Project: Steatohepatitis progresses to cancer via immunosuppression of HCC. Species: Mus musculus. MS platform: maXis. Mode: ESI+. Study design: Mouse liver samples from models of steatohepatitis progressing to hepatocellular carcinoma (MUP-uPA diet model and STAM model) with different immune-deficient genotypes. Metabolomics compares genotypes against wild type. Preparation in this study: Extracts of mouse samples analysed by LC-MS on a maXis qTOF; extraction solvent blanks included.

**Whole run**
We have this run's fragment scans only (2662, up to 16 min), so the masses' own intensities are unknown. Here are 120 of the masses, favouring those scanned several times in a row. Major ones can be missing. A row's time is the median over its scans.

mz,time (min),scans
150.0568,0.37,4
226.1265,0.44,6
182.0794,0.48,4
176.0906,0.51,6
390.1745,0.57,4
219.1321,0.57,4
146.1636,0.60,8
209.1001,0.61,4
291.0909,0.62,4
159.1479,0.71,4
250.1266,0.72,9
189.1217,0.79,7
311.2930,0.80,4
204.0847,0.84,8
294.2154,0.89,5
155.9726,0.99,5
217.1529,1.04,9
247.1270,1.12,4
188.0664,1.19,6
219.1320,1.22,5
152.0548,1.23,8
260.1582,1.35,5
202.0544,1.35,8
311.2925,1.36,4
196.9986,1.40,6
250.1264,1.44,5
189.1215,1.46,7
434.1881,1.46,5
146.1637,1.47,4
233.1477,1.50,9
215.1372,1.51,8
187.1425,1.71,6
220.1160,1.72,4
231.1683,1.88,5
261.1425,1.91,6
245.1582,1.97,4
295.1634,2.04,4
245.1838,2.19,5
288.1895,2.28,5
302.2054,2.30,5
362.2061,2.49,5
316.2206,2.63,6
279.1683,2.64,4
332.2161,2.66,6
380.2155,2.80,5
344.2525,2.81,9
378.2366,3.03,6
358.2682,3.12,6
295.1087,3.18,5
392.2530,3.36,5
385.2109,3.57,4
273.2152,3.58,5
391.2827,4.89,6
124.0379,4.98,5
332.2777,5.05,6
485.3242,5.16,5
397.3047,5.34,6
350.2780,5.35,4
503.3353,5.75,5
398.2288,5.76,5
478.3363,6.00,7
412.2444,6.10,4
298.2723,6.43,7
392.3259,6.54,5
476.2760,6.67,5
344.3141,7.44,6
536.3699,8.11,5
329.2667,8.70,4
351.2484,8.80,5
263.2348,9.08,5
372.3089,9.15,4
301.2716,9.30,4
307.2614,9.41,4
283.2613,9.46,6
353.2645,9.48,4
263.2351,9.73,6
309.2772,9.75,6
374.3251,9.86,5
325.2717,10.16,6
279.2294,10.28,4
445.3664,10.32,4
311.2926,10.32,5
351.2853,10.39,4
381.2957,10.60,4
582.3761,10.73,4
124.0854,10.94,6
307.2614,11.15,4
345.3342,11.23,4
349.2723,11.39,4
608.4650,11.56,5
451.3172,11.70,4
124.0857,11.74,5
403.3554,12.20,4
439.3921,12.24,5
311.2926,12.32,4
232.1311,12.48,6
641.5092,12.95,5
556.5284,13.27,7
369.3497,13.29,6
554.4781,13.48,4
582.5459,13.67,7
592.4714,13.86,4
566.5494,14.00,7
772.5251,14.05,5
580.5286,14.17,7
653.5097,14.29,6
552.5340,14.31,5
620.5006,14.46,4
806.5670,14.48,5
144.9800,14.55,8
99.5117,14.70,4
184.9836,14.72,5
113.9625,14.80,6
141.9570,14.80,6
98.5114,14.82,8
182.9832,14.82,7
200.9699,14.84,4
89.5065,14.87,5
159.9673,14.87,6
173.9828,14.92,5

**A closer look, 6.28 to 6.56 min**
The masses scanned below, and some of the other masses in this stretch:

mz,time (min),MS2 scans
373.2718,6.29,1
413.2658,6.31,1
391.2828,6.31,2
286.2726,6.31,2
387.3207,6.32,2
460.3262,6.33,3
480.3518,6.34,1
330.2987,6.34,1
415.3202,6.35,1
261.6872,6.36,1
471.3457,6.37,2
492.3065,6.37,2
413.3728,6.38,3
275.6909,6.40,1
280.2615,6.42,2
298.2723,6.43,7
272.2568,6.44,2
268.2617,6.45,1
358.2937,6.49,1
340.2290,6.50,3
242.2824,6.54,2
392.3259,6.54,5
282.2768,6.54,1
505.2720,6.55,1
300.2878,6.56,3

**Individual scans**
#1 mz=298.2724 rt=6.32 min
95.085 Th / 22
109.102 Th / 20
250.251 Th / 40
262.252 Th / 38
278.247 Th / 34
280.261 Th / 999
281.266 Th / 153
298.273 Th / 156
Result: A weak lead: SPB 18:2;O2, C18H35NO2, [M+H]+.
Assigned peaks:
298.273 C18H36NO2+ precursor
280.261 C18H34NO+ loss of H2O

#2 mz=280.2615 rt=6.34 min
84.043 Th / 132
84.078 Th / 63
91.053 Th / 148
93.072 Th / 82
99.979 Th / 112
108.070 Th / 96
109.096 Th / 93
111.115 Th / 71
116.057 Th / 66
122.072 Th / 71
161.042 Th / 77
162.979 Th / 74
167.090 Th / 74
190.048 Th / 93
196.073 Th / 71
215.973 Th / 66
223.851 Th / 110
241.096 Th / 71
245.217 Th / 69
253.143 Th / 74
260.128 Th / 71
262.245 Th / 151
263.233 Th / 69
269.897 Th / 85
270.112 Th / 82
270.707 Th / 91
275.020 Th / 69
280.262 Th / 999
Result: Ion formula probably C18H34NO+. A better scan would help confirm this.

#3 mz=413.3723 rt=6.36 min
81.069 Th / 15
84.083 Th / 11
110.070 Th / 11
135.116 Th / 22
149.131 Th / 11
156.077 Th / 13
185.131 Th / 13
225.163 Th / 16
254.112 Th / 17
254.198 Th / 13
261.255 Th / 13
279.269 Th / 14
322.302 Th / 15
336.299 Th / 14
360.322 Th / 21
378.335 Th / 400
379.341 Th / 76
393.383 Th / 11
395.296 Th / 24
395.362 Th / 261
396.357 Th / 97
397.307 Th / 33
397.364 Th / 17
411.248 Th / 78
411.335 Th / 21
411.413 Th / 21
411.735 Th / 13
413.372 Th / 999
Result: Ion formula probably C29H49O+. The call may need more than this one scan.

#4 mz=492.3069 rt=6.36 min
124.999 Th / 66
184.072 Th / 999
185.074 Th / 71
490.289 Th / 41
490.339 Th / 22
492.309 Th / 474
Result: Ion C24H47NO7P+, likely [M+H]+ of C24H46NO7P; structure open. Class: Glycerophospholipids.
Assigned peaks:
492.309 C24H47NO7P+ precursor
184.072 C5H15NO4P+
124.999 C2H6O4P+

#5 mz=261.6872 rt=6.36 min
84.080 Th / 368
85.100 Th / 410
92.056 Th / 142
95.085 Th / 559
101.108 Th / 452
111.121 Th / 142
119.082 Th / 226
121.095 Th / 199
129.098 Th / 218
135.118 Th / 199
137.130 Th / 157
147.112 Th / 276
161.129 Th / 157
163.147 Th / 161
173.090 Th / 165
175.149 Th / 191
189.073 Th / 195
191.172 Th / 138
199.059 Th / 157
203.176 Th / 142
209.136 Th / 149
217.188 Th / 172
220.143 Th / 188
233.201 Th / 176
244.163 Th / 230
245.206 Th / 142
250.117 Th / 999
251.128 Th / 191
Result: Unassigned.

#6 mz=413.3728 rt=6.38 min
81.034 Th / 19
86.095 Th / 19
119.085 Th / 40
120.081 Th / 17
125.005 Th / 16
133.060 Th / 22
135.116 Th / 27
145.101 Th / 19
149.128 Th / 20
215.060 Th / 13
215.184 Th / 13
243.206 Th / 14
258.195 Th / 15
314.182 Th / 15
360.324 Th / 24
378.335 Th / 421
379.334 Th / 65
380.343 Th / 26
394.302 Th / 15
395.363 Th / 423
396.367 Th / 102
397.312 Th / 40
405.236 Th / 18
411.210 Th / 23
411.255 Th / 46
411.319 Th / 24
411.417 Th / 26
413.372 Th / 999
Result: Ion formula probably C29H49O+. The call may need more than this one scan.

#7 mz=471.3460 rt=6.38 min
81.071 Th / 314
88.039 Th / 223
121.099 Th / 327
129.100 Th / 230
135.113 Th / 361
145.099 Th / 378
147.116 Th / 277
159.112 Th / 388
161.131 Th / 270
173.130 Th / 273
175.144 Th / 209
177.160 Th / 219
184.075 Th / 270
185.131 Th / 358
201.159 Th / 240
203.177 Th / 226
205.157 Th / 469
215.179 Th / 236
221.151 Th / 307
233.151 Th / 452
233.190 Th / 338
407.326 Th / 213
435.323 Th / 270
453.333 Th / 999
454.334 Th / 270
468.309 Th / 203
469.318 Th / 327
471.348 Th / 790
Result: Neutral losses: H2O to 453.333, 2 H2O to 435.323, CH2O2 + H2O to 407.326. By mass alone: 147.116 C11H15+, 88.039 C3H6NO2+.

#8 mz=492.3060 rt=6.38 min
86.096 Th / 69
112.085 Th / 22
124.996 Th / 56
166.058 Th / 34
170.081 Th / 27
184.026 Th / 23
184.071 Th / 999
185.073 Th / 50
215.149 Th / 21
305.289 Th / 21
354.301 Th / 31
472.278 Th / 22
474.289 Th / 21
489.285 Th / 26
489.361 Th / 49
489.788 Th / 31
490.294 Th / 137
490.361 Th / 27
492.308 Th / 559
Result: Ion C24H47NO7P+, likely [M+H]+ of C24H46NO7P; structure open. Class: Glycerophospholipids.
Assigned peaks:
492.308 C24H47NO7P+ precursor
184.071 C5H15NO4P+
86.096 C5H12N+

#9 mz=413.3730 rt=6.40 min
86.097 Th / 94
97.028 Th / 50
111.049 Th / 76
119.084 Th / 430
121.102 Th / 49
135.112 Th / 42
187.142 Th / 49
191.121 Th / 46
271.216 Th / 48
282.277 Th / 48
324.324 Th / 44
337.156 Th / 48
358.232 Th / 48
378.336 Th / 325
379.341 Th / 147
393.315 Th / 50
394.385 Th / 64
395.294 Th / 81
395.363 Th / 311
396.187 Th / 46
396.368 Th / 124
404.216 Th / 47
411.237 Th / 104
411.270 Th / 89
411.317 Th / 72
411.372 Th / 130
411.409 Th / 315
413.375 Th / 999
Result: Neutral losses: H2O to 395.363, H2O + NH3 to 378.336. By mass alone: 86.097 C5H12N+.

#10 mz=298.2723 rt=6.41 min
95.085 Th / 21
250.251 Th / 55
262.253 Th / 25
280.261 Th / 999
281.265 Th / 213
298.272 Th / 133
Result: A weak lead: SPB 18:2;O2, C18H35NO2, [M+H]+.
Assigned peaks:
298.272 C18H36NO2+ precursor
280.261 C18H34NO+ loss of H2O
250.251 C17H32N+ loss of CH4O2

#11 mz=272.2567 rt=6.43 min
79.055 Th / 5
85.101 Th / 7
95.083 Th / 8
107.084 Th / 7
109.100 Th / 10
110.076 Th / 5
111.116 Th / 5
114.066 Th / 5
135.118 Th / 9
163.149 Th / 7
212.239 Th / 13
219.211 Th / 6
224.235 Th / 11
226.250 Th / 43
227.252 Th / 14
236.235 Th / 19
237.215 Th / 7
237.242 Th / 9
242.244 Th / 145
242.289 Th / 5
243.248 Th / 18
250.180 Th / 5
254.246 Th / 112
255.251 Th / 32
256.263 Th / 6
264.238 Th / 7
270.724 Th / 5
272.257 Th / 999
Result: [M+H]+ of C16H33NO2; a weak lead is 3-dehydrohexadecasphinganine, CCCCCCCCCCCCCC(=O)C(N)CO or something close to it.
Assigned peaks:
272.257 C16H34NO2+ precursor
254.246 C16H32NO+ loss of H2O
242.244 C15H32NO+ loss of CH2O
236.235 C16H30N+ loss of 2 H2O
226.250 C15H32N+ loss of CH2O2
224.235 C15H30N+ loss of CH4O2
109.100 C8H13+
107.084 C8H11+
95.083 C7H11+
85.101 C6H13+ loss of C10H21NO2

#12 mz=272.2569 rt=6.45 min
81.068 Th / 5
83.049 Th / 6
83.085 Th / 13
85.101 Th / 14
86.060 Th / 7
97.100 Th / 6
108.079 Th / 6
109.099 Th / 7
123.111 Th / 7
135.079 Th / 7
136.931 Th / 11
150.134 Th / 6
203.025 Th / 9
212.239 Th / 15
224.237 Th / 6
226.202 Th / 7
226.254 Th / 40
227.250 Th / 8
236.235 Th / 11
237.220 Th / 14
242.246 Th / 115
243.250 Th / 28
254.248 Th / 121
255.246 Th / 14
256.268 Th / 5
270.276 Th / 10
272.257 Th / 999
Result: [M+H]+ of C16H33NO2; a weak lead is 3-dehydrohexadecasphinganine, CCCCCCCCCCCCCC(=O)C(N)CO or something close to it.
Assigned peaks:
272.257 C16H34NO2+ precursor
254.248 C16H32NO+ loss of H2O
242.246 C15H32NO+ loss of CH2O
237.220 C16H29O+ loss of H2O + NH3
236.235 C16H30N+ loss of 2 H2O
224.237 C15H30N+ loss of CH4O2
109.099 C8H13+
108.079 C7H10N+
97.100 C7H13+ loss of C9H21NO2
86.060 C4H8NO+ loss of C12H26O
85.101 C6H13+ loss of C10H21NO2
83.085 C6H11+ loss of C10H23NO2
83.049 C5H7O+
81.068 C6H9+

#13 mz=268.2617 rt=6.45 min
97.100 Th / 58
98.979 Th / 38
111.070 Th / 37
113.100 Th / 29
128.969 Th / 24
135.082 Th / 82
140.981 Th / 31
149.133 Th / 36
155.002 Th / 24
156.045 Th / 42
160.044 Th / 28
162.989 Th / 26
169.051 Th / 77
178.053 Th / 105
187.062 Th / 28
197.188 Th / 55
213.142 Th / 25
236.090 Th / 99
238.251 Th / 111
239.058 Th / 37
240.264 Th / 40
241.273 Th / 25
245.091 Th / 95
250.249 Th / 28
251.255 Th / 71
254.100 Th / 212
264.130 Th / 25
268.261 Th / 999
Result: Ion formula probably C17H34NO+. A better scan would help confirm this.

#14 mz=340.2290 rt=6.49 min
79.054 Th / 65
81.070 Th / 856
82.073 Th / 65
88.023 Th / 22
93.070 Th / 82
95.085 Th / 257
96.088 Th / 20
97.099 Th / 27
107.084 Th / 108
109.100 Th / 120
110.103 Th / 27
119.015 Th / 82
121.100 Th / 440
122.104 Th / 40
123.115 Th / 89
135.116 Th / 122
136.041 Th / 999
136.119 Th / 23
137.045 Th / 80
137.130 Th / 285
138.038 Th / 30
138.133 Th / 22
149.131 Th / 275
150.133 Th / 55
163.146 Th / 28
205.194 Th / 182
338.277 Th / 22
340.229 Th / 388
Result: [M+H]+ of C19H33NO2S, probably S-[(2E,6E)-farnesyl]-cysteine methyl ester, COC(=O)C(N)CSCC=C(C)CCC=C(C)CCC=C(C)C. Class: Prenol lipids.
Assigned peaks:
340.229 C19H34NO2S+ precursor
205.194 C15H25+ from *CC=C(C)CCC=C(C)CCC=C(C)C
149.131 C11H17+ loss of C8H17NO2S
137.130 C10H17+ from *CC=C(C)CCC=C(C)C
136.041 C4H10NO2S+ from *SCC(N)C(=O)OC
135.116 C10H15+
123.115 C9H15+ from *C=C(C)CCC=C(C)C
121.100 C9H13+
119.015 C4H7O2S+
109.100 C8H13+
107.084 C8H11+
95.085 C7H11+
93.070 C7H9+
81.070 C6H9+
79.054 C6H7+
Chance of each structure for C19H33NO2S [M+H]+:
S-[(2E,6E)-farnesyl]-cysteine methyl ester, COC(=O)C(N)CSCC=C(C)CCC=C(C)CCC=C(C)C, p=75%
something else, p=25%

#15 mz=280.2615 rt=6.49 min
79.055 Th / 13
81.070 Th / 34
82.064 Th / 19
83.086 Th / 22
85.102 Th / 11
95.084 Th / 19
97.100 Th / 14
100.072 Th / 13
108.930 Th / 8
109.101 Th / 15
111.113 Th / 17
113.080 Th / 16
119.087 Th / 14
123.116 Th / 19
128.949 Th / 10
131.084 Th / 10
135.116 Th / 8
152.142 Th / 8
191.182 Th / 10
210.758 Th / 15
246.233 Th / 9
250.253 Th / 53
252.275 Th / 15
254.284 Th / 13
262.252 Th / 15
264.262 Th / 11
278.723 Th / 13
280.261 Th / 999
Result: Composition C18H34NO+; not identified further.
Assigned peaks:
280.261 C18H34NO+ precursor
262.252 C18H32N+ loss of H2O
250.253 C17H32N+ loss of CH2O
152.142 C10H18N+ loss of C8H16O
135.116 C10H15+ loss of C8H19NO
131.084 C10H11+
123.116 C9H15+ loss of C9H19NO
109.101 C8H13+ loss of C10H21NO
97.100 C7H13+ loss of C11H21NO
95.084 C7H11+ loss of C11H23NO
85.102 C6H13+ loss of C12H21NO
83.086 C6H11+ loss of C12H23NO
82.064 C5H8N+ loss of C13H26O
81.070 C6H9+ loss of C12H25NO
79.055 C6H7+

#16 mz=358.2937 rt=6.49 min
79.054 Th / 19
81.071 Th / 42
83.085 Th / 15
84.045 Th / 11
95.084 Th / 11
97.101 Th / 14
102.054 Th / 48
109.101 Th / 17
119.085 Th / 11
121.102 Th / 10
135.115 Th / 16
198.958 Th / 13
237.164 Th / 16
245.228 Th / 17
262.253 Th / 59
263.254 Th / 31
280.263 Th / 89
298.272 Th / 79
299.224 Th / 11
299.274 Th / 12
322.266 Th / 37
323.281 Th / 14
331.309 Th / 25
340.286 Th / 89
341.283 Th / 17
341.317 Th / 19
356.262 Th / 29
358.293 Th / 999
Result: Ion formula probably C20H40NO4+.
Assigned peaks:
358.293 C20H40NO4+ precursor
298.272 C18H36NO2+ loss of C2H4O2
280.263 C18H34NO+ loss of C2H6O3
262.253 C18H32N+
135.115 C10H15+
121.102 C9H13+
119.085 C9H11+
109.101 C8H13+
102.054 C4H8NO2+
97.101 C7H13+
95.084 C7H11+
84.045 C4H6NO+
83.085 C6H11+
79.054 C6H7+

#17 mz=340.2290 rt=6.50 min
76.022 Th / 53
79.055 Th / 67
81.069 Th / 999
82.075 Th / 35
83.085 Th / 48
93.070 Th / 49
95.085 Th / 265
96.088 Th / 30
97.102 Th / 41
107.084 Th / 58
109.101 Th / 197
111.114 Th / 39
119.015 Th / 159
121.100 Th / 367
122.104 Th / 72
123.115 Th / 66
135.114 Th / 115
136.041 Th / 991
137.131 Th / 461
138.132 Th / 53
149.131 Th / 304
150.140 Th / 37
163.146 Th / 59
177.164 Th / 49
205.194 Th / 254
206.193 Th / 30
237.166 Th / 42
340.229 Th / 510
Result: [M+H]+ of C19H33NO2S, probably S-[(2E,6E)-farnesyl]-cysteine methyl ester, COC(=O)C(N)CSCC=C(C)CCC=C(C)CCC=C(C)C. Class: Prenol lipids.
Assigned peaks:
340.229 C19H34NO2S+ precursor
237.166 C15H25S+ from *SCC=C(C)CCC=C(C)CCC=C(C)C
205.194 C15H25+ from *CC=C(C)CCC=C(C)CCC=C(C)C
177.164 C13H21+ loss of C6H13NO2S
163.146 C12H19+ loss of C7H15NO2S
149.131 C11H17+ loss of C8H17NO2S
137.131 C10H17+ from *CC=C(C)CCC=C(C)C
136.041 C4H10NO2S+ from *SCC(N)C(=O)OC
123.115 C9H15+ from *C=C(C)CCC=C(C)C
121.100 C9H13+
119.015 C4H7O2S+
109.101 C8H13+
107.084 C8H11+
95.085 C7H11+
93.070 C7H9+
83.085 C6H11+ from *CCC=C(C)C
81.069 C6H9+
79.055 C6H7+
76.022 C2H6NS+
Chance of each structure for C19H33NO2S [M+H]+:
S-[(2E,6E)-farnesyl]-cysteine methyl ester, COC(=O)C(N)CSCC=C(C)CCC=C(C)CCC=C(C)C, p=74%
something else, p=26%

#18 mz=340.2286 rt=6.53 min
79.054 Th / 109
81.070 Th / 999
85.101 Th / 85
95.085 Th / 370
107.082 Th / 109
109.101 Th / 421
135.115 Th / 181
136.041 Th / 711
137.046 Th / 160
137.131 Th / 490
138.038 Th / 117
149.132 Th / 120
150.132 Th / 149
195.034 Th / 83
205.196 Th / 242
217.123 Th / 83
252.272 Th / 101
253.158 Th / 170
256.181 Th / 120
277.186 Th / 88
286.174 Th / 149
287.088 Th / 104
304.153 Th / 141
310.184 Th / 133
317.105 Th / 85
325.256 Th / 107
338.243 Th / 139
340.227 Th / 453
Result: Ion formula probably C19H34NO2S+. Class: Prenol lipids.
Assigned peaks:
340.227 C19H34NO2S+ precursor
310.184 C17H28NO2S+ loss of C2H6
253.158 C15H25OS+ loss of C4H9NO
217.123 C11H21O2S+ loss of C8H13N
149.132 C11H17+ loss of C8H17NO2S
137.131 C10H17+
136.041 C4H10NO2S+
135.115 C10H15+
109.101 C8H13+
95.085 C7H11+
85.101 C6H13+
81.070 C6H9+
79.054 C6H7+
Chance of each structure for C19H33NO2S [M+H]+:
S-[(2E,6E)-farnesyl]-cysteine methyl ester, COC(=O)C(N)CSCC=C(C)CCC=C(C)CCC=C(C)C, p=38%
CC(C)=CCCC(C)=CCCC(C)=CCSCCC(N)C(=O)O, p=7%
CC(C)=CCCC(C)=CCC(C)C(C)=CCSCCC(=O)NO, p=6%
COC(=O)C(CS)NCC=C(C)CCC=C(C)CCC=C(C)C, p=4%
something else, p=45%

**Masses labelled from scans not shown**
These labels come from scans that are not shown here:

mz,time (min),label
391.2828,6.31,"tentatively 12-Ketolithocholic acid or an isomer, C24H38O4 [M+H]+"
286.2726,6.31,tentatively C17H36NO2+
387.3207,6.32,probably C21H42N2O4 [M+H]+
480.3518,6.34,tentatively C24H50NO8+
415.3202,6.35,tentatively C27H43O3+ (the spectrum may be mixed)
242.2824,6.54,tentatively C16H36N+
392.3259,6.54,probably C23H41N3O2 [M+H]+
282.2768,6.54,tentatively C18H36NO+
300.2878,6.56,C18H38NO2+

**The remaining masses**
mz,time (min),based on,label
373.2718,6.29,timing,probably [M+H-H2O]+ of the molecule that gives 391.2828 (tentatively 12-Ketolithocholic acid or an isomer)
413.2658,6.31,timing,probably [M+Na]+ of the molecule that gives 391.2828 (tentatively 12-Ketolithocholic acid or an isomer)
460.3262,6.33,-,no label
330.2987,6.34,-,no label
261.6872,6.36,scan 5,no label
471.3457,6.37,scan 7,no label
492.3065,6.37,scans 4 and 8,probably C24H46NO7P [M+H]+
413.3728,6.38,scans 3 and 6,tentatively C29H49O+
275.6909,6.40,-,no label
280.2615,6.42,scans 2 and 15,tentatively C18H34NO+
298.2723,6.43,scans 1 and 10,"tentatively SPB 18:2;O2, C18H35NO2 [M+H]+"
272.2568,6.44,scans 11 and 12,"tentatively 3-dehydrohexadecasphinganine or an isomer, C16H33NO2 [M+H]+"
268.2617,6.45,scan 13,tentatively C17H34NO+
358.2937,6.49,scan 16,tentatively C20H40NO4+
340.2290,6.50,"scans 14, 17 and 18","likely S-[(2E,6E)-farnesyl]-cysteine methyl ester, C19H33NO2S [M+H]+"
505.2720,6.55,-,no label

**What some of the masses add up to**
- At 6.31 min, 3 masses probably come from one molecule, tentatively 12-Ketolithocholic acid or an isomer (C24H38O4): 391.2828 [M+H]+, 413.2658 [M+Na]+ and 373.2718 [M+H-H2O]+.